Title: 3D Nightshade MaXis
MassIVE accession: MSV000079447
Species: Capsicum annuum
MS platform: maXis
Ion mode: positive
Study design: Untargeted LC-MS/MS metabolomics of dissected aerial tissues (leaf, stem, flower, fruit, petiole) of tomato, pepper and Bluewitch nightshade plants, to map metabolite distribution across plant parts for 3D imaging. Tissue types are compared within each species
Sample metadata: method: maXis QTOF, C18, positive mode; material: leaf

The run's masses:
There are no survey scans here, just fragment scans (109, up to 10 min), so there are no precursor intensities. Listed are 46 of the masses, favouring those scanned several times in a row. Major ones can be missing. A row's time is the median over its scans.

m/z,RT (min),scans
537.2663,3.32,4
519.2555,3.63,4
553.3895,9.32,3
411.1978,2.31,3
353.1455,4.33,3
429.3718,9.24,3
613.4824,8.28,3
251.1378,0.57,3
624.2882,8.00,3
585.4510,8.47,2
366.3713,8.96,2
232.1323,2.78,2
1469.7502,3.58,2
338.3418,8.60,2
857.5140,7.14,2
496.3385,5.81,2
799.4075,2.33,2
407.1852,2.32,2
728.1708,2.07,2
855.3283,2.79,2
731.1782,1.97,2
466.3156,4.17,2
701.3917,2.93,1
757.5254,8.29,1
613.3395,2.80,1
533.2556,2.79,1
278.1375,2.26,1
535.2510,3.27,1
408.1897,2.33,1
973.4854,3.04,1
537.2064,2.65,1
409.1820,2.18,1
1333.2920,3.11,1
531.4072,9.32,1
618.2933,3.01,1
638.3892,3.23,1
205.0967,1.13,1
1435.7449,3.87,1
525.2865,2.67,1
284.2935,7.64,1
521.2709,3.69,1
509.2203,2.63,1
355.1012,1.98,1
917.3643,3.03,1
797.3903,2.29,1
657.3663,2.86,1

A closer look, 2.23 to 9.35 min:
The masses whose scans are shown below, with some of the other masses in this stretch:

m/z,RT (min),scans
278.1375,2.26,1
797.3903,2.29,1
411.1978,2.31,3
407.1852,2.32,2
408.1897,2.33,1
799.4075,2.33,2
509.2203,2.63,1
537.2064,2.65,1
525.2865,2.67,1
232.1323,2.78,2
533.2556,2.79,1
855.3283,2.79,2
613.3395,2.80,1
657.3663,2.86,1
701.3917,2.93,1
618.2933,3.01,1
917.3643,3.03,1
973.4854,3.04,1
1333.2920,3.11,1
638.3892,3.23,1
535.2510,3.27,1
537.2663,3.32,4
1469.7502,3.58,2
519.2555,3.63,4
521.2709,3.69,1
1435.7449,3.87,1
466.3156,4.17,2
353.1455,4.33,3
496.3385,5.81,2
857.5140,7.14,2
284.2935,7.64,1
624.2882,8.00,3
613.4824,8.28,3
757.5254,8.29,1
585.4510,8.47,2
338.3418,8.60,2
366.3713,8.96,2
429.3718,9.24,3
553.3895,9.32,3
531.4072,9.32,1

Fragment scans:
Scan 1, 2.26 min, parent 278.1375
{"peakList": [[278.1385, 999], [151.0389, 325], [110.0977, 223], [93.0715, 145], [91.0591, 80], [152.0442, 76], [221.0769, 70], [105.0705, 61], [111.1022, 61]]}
The ion is C15H20NO4+. A better scan would help confirm this.

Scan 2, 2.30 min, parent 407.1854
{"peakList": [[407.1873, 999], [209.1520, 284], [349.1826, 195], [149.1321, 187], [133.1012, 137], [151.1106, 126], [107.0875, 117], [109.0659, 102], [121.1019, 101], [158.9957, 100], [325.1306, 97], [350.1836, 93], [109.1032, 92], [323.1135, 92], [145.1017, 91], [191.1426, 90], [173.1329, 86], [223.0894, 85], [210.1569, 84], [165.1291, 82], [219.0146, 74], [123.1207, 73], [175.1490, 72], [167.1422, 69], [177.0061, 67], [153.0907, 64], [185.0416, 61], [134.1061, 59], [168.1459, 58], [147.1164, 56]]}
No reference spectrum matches. Formula: undetermined. Small ions: 173.1329 C13H17+, 149.1321 C11H17+, 147.1164 C11H15+, 145.1017 C11H13+, 133.1012 C10H13+, 121.1019 C9H13+, 109.0659 C7H9O+.

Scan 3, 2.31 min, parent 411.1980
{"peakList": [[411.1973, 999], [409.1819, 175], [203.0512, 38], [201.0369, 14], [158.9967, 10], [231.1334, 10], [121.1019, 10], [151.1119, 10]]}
Ion formula probably C19H32NaO8+.

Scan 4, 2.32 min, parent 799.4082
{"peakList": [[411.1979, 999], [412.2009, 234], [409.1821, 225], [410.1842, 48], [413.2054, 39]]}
Ion formula probably C38H64NaO16+.

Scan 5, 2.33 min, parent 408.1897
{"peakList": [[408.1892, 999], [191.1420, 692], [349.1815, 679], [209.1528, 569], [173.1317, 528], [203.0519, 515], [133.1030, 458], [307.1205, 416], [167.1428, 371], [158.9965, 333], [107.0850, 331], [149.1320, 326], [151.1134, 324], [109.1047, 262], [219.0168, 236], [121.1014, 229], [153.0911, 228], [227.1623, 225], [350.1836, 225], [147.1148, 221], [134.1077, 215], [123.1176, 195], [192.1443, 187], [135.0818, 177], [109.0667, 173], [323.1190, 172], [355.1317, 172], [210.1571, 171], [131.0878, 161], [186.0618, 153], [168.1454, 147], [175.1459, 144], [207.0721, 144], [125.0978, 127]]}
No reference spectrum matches. Formula: undetermined. Small ions: 149.1320 C11H17+, 123.1176 C9H15+, 121.1014 C9H13+.

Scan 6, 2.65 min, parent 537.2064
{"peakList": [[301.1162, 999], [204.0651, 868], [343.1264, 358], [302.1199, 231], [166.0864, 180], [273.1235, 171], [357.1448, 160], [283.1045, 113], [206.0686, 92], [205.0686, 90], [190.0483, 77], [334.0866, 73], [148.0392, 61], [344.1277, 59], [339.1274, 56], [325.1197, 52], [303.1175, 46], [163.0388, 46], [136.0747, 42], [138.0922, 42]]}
Ion formula probably C25H33N2O11+.
Peaks:
357.1448 = C19H21N2O5+
339.1274 = C13H23O10+
303.1175 = C12H19N2O7+
301.1162 = C16H17N2O4+
273.1235 = C15H17N2O3+
204.0651 = C11H10NO3+
190.0483 = C10H8NO3+
166.0864 = C9H12NO2+
163.0388 = C9H7O3+
148.0392 = C8H6NO2+
138.0922 = C8H12NO+
136.0747 = C8H10NO+

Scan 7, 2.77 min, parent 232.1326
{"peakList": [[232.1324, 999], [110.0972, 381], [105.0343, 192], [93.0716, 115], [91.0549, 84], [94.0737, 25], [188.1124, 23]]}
Likely [(1R,5S)-8-azabicyclo[3.2.1]octan-3-yl] benzoate, O=C(OC1CC2CCC(C1)N2)c1ccccc1 (C14H17NO2, [M+H]+). Likely class: Benzene and substituted derivatives.
Peaks:
232.1324 = C14H18NO2+ precursor
110.0972 = C7H12N+ from *C1CC2CCC(C1)N2
105.0343 = C7H5O+ benzoyl
91.0549 = C7H7+
Structure candidates for C14H17NO2 [M+H]+, most likely first:
[(1R,5S)-8-azabicyclo[3.2.1]octan-3-yl] benzoate, O=C(OC1CC2CCC(C1)N2)c1ccccc1 (0.70)
none of these (0.30)

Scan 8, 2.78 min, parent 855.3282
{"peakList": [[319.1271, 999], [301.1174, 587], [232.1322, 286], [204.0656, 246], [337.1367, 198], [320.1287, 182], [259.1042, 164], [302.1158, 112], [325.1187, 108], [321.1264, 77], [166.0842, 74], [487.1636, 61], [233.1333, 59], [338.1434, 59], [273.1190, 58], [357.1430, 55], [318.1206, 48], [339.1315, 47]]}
Likely formula C41H50N4O16 ([M+H]+, ion C41H51N4O16+).
Peaks:
338.1434 = C13H24NO9+
325.1187 = C18H17N2O4+
301.1174 = C16H17N2O4+
232.1322 = C14H18NO2+
204.0656 = C11H10NO3+

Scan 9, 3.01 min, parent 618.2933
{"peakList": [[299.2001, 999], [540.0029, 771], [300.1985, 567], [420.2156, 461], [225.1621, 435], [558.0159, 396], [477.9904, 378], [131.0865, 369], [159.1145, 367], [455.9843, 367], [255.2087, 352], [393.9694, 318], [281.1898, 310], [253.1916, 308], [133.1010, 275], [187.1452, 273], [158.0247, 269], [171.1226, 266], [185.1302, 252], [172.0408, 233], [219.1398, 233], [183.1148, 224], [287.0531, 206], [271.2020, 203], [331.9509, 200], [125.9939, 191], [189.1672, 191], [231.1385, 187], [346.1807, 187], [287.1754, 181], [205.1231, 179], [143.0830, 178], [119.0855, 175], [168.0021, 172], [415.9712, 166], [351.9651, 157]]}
Ion formula probably C29H48NO11S+. A better scan would help confirm this.
Peaks:
420.2156 = C26H30NO4+
300.1985 = C16H30NO2S+
299.2001 = C20H27O2+
281.1898 = C20H25O+
255.2087 = C19H27+
231.1385 = C15H19O2+
225.1621 = C17H21+
219.1398 = C11H23O2S+
205.1231 = C13H17O2+
189.1672 = C11H25S+
133.1010 = C10H13+
131.0865 = C10H11+
119.0855 = C9H11+

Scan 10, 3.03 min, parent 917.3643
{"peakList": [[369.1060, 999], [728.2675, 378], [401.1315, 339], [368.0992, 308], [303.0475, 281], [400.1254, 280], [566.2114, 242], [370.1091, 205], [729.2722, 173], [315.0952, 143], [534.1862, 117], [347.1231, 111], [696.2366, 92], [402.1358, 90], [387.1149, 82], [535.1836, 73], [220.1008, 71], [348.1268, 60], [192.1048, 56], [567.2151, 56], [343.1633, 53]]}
Ion formula probably C42H61O22+. Another ion of the same compound would help confirm this.

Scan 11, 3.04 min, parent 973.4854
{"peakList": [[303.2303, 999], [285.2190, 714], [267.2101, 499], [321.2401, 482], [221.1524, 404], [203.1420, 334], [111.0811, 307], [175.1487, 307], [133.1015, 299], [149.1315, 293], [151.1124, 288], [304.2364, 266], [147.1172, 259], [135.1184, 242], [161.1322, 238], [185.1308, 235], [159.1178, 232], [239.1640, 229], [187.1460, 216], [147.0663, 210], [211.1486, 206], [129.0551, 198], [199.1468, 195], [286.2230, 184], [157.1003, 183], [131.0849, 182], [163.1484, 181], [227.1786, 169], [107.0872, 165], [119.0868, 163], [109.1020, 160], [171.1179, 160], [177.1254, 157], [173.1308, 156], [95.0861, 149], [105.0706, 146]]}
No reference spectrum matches. Formula: undetermined. Small ions: 171.1179 C13H15+, 163.1484 C12H19+, 161.1322 C12H17+, 159.1178 C12H15+, 151.1124 C10H15O+, 147.1172 C11H15+, 133.1015 C10H13+, 119.0868 C9H11+, 111.0811 C7H11O+, 109.1020 C8H13+, 105.0706 C8H9+, 95.0861 C7H11+.

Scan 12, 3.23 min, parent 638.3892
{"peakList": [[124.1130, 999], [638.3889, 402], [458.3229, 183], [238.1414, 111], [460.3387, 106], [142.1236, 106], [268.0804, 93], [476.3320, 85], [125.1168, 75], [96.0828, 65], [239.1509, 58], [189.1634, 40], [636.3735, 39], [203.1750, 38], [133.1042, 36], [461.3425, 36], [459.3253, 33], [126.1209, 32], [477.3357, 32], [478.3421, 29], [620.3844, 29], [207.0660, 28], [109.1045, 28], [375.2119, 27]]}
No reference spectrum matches. Ranked ion formulas (unconfirmed): C34H56NO10+ 0.20. Losses from the precursor: C6H12O6 to 458.3229. Small ions: 142.1236 C8H16NO+, 124.1130 C8H14N+.

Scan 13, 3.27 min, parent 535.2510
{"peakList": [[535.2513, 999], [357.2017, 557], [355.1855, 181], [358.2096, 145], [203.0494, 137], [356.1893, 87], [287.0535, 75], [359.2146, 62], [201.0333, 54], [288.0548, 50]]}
Likely formula C26H40O10 ([M+Na]+, ion C26H40NaO10+).
Peaks:
535.2513 = C26H40NaO10+ precursor
357.2017 = C20H30NaO4+
355.1855 = C20H28NaO4+

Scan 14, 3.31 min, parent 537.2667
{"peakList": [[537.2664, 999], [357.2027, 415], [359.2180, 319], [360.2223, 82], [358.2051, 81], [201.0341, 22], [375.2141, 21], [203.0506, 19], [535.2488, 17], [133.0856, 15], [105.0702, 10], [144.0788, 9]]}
Likely formula C26H42O10 ([M+Na]+, ion C26H42NaO10+).
Peaks:
537.2664 = C26H42NaO10+ precursor
375.2141 = C20H32NaO5+
359.2180 = C20H32NaO4+
357.2027 = C20H30NaO4+

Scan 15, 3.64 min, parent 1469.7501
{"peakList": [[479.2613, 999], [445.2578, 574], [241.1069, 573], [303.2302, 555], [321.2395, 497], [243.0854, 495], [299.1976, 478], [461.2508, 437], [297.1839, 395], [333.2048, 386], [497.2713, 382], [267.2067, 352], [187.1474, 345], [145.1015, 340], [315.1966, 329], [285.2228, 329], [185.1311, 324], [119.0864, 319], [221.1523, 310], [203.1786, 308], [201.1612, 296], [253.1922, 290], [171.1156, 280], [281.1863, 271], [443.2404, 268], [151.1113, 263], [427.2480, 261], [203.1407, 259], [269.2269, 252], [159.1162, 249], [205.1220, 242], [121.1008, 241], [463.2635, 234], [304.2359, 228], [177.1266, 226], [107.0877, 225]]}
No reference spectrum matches. Formula: undetermined. Small ions: 145.1015 C11H13+, 121.1008 C9H13+, 119.0864 C9H11+.

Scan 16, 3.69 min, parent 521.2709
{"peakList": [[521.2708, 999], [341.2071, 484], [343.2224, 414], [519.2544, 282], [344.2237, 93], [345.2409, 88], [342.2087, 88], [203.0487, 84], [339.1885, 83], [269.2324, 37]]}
Ion formula probably C26H42NaO9+.
Peaks:
521.2708 = C26H42NaO9+ precursor
345.2409 = C20H34NaO3+
343.2224 = C20H32NaO3+
341.2071 = C20H30NaO3+

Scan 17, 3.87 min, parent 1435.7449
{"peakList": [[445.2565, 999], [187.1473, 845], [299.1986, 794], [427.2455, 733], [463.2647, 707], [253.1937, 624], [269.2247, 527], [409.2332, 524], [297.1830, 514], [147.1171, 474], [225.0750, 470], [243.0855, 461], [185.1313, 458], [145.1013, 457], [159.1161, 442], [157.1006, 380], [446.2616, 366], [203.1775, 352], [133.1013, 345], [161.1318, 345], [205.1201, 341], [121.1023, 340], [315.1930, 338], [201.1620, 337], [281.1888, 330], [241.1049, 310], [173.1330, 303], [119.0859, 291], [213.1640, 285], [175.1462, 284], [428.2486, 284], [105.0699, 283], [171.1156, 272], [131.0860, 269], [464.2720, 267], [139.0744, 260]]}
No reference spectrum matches. Formula: undetermined. Small ions: 173.1330 C13H17+, 147.1171 C11H15+, 145.1013 C11H13+, 133.1013 C10H13+, 131.0860 C10H11+, 121.1023 C9H13+, 119.0859 C9H11+, 105.0699 C8H9+.

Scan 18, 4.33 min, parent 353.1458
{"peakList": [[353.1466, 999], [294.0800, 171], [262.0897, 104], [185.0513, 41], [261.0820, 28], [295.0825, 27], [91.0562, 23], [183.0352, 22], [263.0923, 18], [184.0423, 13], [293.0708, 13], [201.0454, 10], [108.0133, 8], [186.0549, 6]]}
The ion is C25H22P+.

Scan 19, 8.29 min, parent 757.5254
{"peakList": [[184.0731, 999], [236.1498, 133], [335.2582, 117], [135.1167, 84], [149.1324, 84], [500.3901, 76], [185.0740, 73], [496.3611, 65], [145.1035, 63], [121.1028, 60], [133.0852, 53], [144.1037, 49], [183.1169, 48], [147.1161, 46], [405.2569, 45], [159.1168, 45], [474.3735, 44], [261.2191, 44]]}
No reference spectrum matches. Formula: undetermined. Small ions: 149.1324 C11H17+, 135.1167 C10H15+.

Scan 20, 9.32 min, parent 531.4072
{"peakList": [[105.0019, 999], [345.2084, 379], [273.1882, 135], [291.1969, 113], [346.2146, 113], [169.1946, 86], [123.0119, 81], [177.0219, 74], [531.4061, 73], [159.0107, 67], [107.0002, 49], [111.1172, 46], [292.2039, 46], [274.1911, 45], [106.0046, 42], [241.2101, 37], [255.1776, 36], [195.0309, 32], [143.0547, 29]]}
The ion is C30H59O5S+.

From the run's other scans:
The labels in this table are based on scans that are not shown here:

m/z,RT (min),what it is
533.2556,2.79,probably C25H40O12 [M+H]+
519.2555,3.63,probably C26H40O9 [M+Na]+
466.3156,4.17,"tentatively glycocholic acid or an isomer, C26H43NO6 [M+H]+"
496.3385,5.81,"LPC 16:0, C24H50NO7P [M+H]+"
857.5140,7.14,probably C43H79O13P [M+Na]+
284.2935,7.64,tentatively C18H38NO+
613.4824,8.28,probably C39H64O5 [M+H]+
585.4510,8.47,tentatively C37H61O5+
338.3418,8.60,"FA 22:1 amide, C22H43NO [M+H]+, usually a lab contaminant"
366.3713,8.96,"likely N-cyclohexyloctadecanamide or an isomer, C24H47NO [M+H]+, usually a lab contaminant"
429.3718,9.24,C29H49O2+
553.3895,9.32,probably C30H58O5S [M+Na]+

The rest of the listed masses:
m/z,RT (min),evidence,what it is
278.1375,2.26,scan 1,probably C15H20NO4+
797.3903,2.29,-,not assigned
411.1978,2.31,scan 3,tentatively C19H32NaO8+
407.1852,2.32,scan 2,not assigned
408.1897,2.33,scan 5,not assigned
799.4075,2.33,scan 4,tentatively C38H64NaO16+
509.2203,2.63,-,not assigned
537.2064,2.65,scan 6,tentatively C25H33N2O11+
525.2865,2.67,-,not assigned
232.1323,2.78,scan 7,"likely [(1R,5S)-8-azabicyclo[3.2.1]octan-3-yl] benzoate, C14H17NO2 [M+H]+"
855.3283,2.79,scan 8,probably C41H50N4O16 [M+H]+
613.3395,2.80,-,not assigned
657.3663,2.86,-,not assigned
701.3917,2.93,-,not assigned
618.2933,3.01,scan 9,tentatively C29H48NO11S+
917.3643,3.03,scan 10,tentatively C42H61O22+
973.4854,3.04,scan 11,not assigned
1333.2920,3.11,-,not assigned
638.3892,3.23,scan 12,not assigned
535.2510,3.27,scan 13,probably C26H40O10 [M+Na]+
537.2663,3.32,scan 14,probably C26H42O10 [M+Na]+
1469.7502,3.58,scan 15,not assigned
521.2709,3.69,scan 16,tentatively C26H42NaO9+
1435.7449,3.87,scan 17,not assigned
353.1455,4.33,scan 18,probably C25H22P+
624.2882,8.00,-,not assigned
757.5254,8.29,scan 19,not assigned
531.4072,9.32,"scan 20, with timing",probably [M+H]+ of the molecule that gives 553.3895 (C30H58O5S)

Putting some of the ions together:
- At 9.32 min, 2 masses probably come from one molecule, C30H58O5S: 553.3895 [M+Na]+ and 531.4072 [M+H]+.